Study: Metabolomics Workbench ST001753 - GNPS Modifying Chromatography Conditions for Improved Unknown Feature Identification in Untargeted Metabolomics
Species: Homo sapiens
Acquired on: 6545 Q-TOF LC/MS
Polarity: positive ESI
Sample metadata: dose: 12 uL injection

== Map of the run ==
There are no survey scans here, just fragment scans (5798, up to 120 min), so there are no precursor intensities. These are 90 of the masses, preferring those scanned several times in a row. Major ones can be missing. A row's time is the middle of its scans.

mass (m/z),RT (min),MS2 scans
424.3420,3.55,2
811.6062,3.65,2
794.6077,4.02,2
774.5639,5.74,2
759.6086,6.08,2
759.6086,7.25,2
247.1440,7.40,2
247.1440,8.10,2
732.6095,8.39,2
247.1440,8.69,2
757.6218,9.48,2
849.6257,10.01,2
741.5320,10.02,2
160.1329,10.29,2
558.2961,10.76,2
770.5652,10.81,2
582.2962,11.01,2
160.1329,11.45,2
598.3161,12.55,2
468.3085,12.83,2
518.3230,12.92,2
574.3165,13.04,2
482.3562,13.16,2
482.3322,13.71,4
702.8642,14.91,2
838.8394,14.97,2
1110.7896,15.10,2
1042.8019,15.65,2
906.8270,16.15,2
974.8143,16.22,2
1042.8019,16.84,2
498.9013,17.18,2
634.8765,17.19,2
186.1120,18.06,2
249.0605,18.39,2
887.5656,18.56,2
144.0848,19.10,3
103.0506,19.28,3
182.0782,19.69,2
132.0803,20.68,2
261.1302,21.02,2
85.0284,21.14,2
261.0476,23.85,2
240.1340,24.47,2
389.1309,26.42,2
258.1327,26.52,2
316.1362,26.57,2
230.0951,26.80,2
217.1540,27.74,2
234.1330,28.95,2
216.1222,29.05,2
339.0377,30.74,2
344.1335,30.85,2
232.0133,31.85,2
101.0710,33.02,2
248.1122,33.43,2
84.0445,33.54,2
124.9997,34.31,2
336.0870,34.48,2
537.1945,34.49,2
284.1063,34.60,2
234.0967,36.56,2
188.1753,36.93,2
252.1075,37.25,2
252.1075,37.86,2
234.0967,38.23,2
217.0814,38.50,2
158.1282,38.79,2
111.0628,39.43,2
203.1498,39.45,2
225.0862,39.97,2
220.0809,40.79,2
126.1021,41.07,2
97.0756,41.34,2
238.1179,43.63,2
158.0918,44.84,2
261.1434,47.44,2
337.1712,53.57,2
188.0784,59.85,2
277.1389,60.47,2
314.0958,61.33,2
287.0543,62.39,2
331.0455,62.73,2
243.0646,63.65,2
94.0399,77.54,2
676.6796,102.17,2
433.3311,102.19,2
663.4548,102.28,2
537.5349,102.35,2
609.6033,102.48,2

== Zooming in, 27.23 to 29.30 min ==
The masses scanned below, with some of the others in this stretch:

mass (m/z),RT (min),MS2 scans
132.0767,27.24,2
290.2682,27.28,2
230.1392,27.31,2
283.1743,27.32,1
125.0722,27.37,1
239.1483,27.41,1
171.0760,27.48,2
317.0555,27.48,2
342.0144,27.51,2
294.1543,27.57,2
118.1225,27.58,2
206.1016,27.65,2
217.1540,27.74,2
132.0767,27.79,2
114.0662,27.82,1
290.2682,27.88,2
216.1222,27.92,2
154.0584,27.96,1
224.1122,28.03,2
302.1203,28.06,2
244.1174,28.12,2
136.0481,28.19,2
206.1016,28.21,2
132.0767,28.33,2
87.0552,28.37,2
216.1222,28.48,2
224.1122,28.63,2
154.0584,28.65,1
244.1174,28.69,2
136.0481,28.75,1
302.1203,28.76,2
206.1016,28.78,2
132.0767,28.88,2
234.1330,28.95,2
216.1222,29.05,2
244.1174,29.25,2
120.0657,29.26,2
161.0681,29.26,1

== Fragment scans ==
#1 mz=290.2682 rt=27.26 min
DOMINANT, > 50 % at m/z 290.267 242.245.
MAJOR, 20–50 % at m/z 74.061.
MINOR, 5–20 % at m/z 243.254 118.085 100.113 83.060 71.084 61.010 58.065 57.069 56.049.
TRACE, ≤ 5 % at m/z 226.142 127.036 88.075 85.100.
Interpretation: Ion formula C16H36NO3+; adduct and structure open. This scan alone may not settle the call.

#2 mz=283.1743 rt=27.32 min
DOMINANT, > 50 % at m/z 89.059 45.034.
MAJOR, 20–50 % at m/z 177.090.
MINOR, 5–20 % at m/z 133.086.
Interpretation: [M+H]+ of C12H26O7; best candidate, uncertain: Hexaethylene glycol, OCCOCCOCCOCCOCCOCCO. Confidence 0.69. Likely class: Organooxygen compounds.
Possible structures for C12H26O7 [M+H]+ (probability): 0.69 Hexaethylene glycol, OCCOCCOCCOCCOCCOCCO; 0.31 not listed
Annotated peaks: m/z 45.034 C2H5O+; m/z 89.059 C4H9O2+ (loss of C8H18O5); m/z 133.086 C6H13O3+ (loss of C6H14O4)

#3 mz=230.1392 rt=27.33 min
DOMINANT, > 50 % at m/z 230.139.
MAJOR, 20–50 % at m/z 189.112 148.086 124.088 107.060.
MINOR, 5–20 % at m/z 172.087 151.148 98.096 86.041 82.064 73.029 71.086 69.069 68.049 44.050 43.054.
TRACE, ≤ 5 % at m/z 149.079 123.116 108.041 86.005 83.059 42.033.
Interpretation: Ion formula probably C12H16N5+. This scan alone may not settle the call. Confidence 0.86.
Annotated peaks: m/z 42.033 C2H4N+ (loss of C10H12N4); m/z 43.054 C3H7+ (loss of C9H9N5); m/z 44.050 C2H6N+ (loss of C10H10N4); m/z 68.049 C4H6N+ (loss of C8H10N4); m/z 69.069 C5H9+ (loss of C7H7N5); m/z 71.086 C5H11+ (loss of C7H5N5); m/z 82.064 C5H8N+ (loss of C7H8N4); m/z 83.059 C4H7N2+ (loss of C8H9N3); m/z 98.096 C6H12N+ (loss of C6H4N4); m/z 107.060 C6H7N2+ (loss of C6H9N3); m/z 148.086 C8H10N3+ (loss of C4H6N2); m/z 172.087 C10H10N3+ (loss of C2H6N2); m/z 189.112 C10H13N4+ (loss of C2H3N); m/z 230.139 C12H16N5+ precursor

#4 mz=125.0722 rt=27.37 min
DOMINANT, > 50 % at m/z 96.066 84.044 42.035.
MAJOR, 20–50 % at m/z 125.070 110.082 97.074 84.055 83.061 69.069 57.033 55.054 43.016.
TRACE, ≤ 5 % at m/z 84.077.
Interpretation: Mass differences fit C2H2O to 83.061. By mass alone: 84.044 C4H6NO+, 83.061 C4H7N2+, 55.054 C4H7+, 42.035 C2H4N+. Possible markers: 84.044 (glutamate or glutamine fragment). Formula: undetermined. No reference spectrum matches.

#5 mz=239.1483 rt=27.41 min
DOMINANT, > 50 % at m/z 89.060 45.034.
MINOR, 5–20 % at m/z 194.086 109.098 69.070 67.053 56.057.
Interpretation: Likely pentaethylene glycol, OCCOCCOCCOCCOCCO (C10H22O6, [M+H]+). Confidence 0.76. Likely class: Organooxygen compounds.
Possible structures for C10H22O6 [M+H]+ (probability): 0.76 pentaethylene glycol, OCCOCCOCCOCCOCCO; 0.24 not listed
Annotated peaks: m/z 45.034 C2H5O+ (loss of C8H18O5); m/z 69.070 C5H9+; m/z 89.060 C4H9O2+ (loss of C6H14O4)

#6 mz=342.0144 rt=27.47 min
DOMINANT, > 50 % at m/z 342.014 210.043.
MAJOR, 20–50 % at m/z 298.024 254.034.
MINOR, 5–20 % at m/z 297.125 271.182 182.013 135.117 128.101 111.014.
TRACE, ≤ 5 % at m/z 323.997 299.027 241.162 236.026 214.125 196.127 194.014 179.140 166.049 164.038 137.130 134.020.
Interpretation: Mass differences fit CO2 to 298.024. By mass alone: 135.117 C10H15+. Tentative formulas, best first: C9H14NO9P2+, score 0.16. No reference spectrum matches.

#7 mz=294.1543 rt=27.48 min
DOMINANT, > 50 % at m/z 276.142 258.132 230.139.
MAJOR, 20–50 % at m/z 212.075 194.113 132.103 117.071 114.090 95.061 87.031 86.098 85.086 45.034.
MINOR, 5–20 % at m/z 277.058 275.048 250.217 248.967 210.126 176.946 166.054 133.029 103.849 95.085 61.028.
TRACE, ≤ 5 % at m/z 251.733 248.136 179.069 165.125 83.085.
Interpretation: Likely formula C12H23NO7 ([M+H]+, ion C12H24NO7+). This scan alone may not settle the call. Confidence 0.80.
Annotated peaks: m/z 45.034 C2H5O+; m/z 61.028 C2H5O2+; m/z 83.085 C6H11+; m/z 95.085 C7H11+ (loss of C5H13NO7); m/z 117.071 C9H9+; m/z 132.103 C6H14NO2+ (loss of C6H10O5); m/z 133.029 C8H5O2+; m/z 179.069 C10H11O3+; m/z 212.075 C6H14NO7+ (loss of C6H10); m/z 230.139 C11H20NO4+ (loss of CH2O2 + H2O); m/z 258.132 C12H20NO5+ (loss of 2 H2O)

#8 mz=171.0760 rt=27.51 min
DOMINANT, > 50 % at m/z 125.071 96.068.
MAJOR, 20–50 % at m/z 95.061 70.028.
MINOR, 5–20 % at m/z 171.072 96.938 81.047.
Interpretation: Likely formula C7H10N2O3 ([M+H]+, ion C7H11N2O3+). Confidence 0.95. Likely class: Azoles.
Possible structures for C7H10N2O3 [M+H]+ (probability): 0.48 1-methyl-5-imidazolelactic acid, Cn1cncc1CC(O)C(=O)O; 0.52 not listed
Annotated peaks: m/z 70.028 C3H4NO+ (loss of C4H7NO2); m/z 125.071 C6H9N2O+ (loss of CH2O2)

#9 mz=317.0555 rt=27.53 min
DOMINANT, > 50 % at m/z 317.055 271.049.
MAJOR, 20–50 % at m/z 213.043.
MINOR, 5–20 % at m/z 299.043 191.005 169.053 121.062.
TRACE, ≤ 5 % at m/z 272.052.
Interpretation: Mass differences fit CH2O2 to 271.049. Tentative formulas, best first: C13H14N2NaO4S+, score 0.11. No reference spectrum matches.

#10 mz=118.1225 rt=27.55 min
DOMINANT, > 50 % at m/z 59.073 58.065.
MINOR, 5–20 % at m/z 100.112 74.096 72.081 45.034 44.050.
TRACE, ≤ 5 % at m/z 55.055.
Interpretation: Likely N,N-Diethylethanolamine, CCN(CC)CCO (C6H15NO, [M+H]+). Confidence 0.80. Likely class: Organonitrogen compounds.
Possible structures for C6H15NO [M+H]+ (probability): 0.80 N,N-Diethylethanolamine, CCN(CC)CCO; 0.20 not listed
Annotated peaks: m/z 44.050 C2H6N+ (loss of C4H10O); m/z 45.034 C2H5O+ (loss of C4H11N); m/z 55.055 C4H7+; m/z 58.065 C3H8N+ (loss of C3H8O); m/z 72.081 C4H10N+ (loss of C2H6O); m/z 74.096 C4H12N+ (loss of C2H4O); m/z 100.112 C6H14N+ (loss of H2O)

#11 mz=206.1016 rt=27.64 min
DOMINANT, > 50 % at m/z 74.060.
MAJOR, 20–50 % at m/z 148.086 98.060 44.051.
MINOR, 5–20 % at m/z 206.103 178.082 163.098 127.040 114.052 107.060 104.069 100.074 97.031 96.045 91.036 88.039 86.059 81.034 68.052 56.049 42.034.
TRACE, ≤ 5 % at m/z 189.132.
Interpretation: Likely formula C8H15NO5 ([M+H]+, ion C8H16NO5+). Confidence 0.76.
Possible structures for C8H15NO5 [M+H]+ (probability): 0.08 3-methoxy-2-[(3-methoxy-3-oxopropyl)amino]propanoic acid, COCC(NCCC(=O)OC)C(=O)O; 0.05 CC1NC2C(O)C(O)C(O)C2(O)C1O (in silico); 0.87 not listed
Annotated peaks: m/z 42.034 C2H4N+ (loss of C6H12O5); m/z 56.049 C3H6N+ (loss of C5H10O5); m/z 74.060 C3H8NO+ (loss of C5H8O4); m/z 81.034 C5H5O+; m/z 86.059 C4H8NO+ (loss of C4H8O4); m/z 88.039 C3H6NO2+ (loss of C5H10O3); m/z 96.045 C5H6NO+; m/z 98.060 C5H8NO+ (loss of C3H8O4); m/z 206.103 C8H16NO5+ precursor

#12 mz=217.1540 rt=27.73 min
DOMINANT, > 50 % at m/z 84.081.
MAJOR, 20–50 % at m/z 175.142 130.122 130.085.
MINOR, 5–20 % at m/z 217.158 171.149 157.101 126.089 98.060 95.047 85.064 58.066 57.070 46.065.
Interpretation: [M+H]+ of C10H20N2O3; best candidate, uncertain: N2-acetyl,N6,N6-dimethyllysine, CC(=O)NC(CCCCN(C)C)C(=O)O. Confidence 0.66. Likely class: Carboxylic acids and derivatives.
Possible structures for C10H20N2O3 [M+H]+ (probability): 0.66 N2-acetyl,N6,N6-dimethyllysine, CC(=O)NC(CCCCN(C)C)C(=O)O; 0.34 not listed
Annotated peaks: m/z 46.065 C2H8N+ (loss of C8H13NO3); m/z 57.070 C4H9+ (loss of C6H12N2O3); m/z 58.066 C3H8N+ (loss of C7H13NO3); m/z 84.081 C5H10N+ (loss of C5H11NO3); m/z 85.064 C5H9O+ (loss of C5H12N2O2); m/z 98.060 C5H8NO+ (loss of C5H13NO2); m/z 130.122 C7H16NO+ (loss of C3H5NO2); m/z 171.149 C9H19N2O+ (loss of CH2O2)

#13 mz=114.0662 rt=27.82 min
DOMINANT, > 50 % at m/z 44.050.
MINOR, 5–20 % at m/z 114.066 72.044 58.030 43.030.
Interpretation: Tentatively Creatinine, CN1CC(=O)NC1=N or a related isomer (C4H7N3O, [M+H]+). Confidence 0.69.
Possible structures for C4H7N3O [M+H]+ (probability): 0.49 Creatinine, CN1CC(=O)NC1=N; 0.51 not listed
Annotated peaks: m/z 44.050 C2H6N+ (loss of C2H2N2O); m/z 72.044 C3H6NO+ (loss of CH2N2); m/z 114.066 C4H8N3O+ precursor

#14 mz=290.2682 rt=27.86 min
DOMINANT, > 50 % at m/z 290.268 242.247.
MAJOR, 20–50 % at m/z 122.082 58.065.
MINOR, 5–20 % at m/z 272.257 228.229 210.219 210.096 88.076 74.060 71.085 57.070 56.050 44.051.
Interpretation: Tentatively N,N-bis(2-hydroxyethyl)dodecan-1-amine oxide, CCCCCCCCCCCC[N+]([O-])(CCO)CCO or a related isomer (C16H35NO3, [M+H]+). Confidence 0.51. Likely class: Organonitrogen compounds.
Possible structures for C16H35NO3 [M+H]+ (probability): 0.29 N,N-bis(2-hydroxyethyl)dodecan-1-amine oxide, CCCCCCCCCCCC[N+]([O-])(CCO)CCO; 0.71 not listed
Annotated peaks: m/z 56.050 C3H6N+; m/z 57.070 C4H9+; m/z 58.065 C3H8N+; m/z 71.085 C5H11+; m/z 74.060 C3H8NO+; m/z 88.076 C4H10NO+; m/z 122.082 C4H12NO3+ (loss of C12H24); m/z 242.247 C15H32NO+ (loss of CH4O2); m/z 272.257 C16H34NO2+ (loss of H2O); m/z 290.268 C16H36NO3+ precursor

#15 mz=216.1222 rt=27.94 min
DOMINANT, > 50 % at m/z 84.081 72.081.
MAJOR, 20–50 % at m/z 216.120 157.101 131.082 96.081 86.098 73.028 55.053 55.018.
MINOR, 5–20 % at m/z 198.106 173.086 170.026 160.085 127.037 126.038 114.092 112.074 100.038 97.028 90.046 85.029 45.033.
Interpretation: Likely formula C10H17NO4 ([M+H]+, ion C10H18NO4+). Confidence 0.82.
Annotated peaks: m/z 45.033 C2H5O+ (loss of C8H13NO3); m/z 55.018 C3H3O+ (loss of C7H15NO3); m/z 55.053 C4H7+ (loss of C6H11NO4); m/z 72.081 C4H10N+ (loss of C6H8O4); m/z 73.028 C3H5O2+ (loss of C7H13NO2); m/z 84.081 C5H10N+ (loss of C5H8O4); m/z 85.029 C4H5O2+ (loss of C6H13NO2); m/z 90.046 C7H6+•; m/z 96.081 C6H10N+ (loss of C4H8O4); m/z 97.028 C5H5O2+ (loss of C5H13NO2); m/z 114.092 C6H12NO+ (loss of C4H6O3); m/z 216.120 C10H18NO4+ precursor

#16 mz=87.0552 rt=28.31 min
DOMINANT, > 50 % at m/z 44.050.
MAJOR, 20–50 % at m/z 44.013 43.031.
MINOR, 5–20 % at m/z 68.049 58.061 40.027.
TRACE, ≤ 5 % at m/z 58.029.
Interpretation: Likely formula C3H6N2O ([M+H]+, ion C3H7N2O+). Confidence 0.95.
Possible structures for C3H6N2O [M+H]+ (probability): 0.18 1-methyl-1,3-diazetidin-2-one, CN1CNC1=O; 0.11 2-Imidazolidinone, O=C1NCCN1; 0.71 not listed
Annotated peaks: m/z 44.013 CH2NO+ (loss of C2H5N); m/z 44.050 C2H6N+ (loss of HNCO); m/z 58.029 C2H4NO+ (loss of CH3N)

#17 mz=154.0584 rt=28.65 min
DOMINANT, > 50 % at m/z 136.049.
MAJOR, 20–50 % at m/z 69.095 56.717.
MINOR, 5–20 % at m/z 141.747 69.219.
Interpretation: Likely Creatine, CN(CC(=O)O)C(=N)N (C4H9N3O2, [M+Na]+). Confidence 0.83. Likely class: Carboxylic acids and derivatives. This ion alone may not settle the call.
Annotated peaks: m/z 136.049 C4H7N3NaO+ (loss of H2O)

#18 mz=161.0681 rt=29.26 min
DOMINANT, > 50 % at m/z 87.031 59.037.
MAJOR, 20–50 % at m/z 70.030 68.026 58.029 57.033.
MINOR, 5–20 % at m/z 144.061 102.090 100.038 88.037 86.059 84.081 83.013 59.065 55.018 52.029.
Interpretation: By mass alone: 84.081 C5H10N+, 70.030 C3H4NO+, 58.029 C2H4NO+, 57.033 C3H5O+, 55.018 C3H3O+. Formula: undetermined. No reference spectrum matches.

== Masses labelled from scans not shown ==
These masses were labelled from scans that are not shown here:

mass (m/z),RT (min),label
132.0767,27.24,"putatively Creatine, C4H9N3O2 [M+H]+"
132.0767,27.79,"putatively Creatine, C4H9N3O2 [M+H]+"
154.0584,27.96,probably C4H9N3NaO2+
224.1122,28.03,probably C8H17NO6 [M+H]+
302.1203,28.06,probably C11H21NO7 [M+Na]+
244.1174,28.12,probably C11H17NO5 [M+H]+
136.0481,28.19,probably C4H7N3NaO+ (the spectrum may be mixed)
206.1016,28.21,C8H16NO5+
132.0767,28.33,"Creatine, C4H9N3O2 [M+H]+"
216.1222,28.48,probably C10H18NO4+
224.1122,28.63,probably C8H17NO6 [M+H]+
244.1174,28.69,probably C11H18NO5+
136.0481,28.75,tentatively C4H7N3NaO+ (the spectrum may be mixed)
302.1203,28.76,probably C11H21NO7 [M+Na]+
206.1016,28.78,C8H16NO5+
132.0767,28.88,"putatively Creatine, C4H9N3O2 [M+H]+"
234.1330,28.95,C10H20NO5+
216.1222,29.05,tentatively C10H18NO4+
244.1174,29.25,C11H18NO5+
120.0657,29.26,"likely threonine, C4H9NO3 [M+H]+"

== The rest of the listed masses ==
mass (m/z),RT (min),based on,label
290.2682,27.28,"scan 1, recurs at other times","probably C16H36NO3+ (perhaps background, or a peak's tail)"
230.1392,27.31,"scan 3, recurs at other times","tentatively C12H16N5+ (perhaps background, or a peak's tail)"
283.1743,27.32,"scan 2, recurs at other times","tentatively Hexaethylene glycol, C12H26O7 [M+H]+, usually a lab contaminant (perhaps background, or a peak's tail)"
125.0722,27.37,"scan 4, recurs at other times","no label (perhaps background, or a peak's tail)"
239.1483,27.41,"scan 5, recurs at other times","likely pentaethylene glycol, C10H22O6 [M+H]+, usually a lab contaminant (perhaps background, or a peak's tail)"
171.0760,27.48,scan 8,probably C7H10N2O3 [M+H]+
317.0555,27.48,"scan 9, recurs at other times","no label (perhaps background, or a peak's tail)"
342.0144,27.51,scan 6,no label
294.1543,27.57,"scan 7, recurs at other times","probably C12H23NO7 [M+H]+ (perhaps background, or a peak's tail)"
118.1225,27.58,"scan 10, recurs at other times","likely N,N-Diethylethanolamine, C6H15NO [M+H]+, usually a lab contaminant (perhaps background, or a peak's tail)"
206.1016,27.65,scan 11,probably C8H15NO5 [M+H]+
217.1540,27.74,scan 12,"tentatively N2-acetyl,N6,N6-dimethyllysine, C10H20N2O3 [M+H]+"
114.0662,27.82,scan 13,"tentatively Creatinine or an isomer, C4H7N3O [M+H]+"
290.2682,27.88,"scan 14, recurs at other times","tentatively N,N-bis(2-hydroxyethyl)dodecan-1-amine oxide or an isomer, C16H35NO3 [M+H]+, usually a lab contaminant (perhaps background, or a peak's tail)"
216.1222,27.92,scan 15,probably C10H17NO4 [M+H]+
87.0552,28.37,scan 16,probably C3H6N2O [M+H]+
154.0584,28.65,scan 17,"likely Creatine, C4H9N3O2 [M+Na]+"
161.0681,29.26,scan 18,no label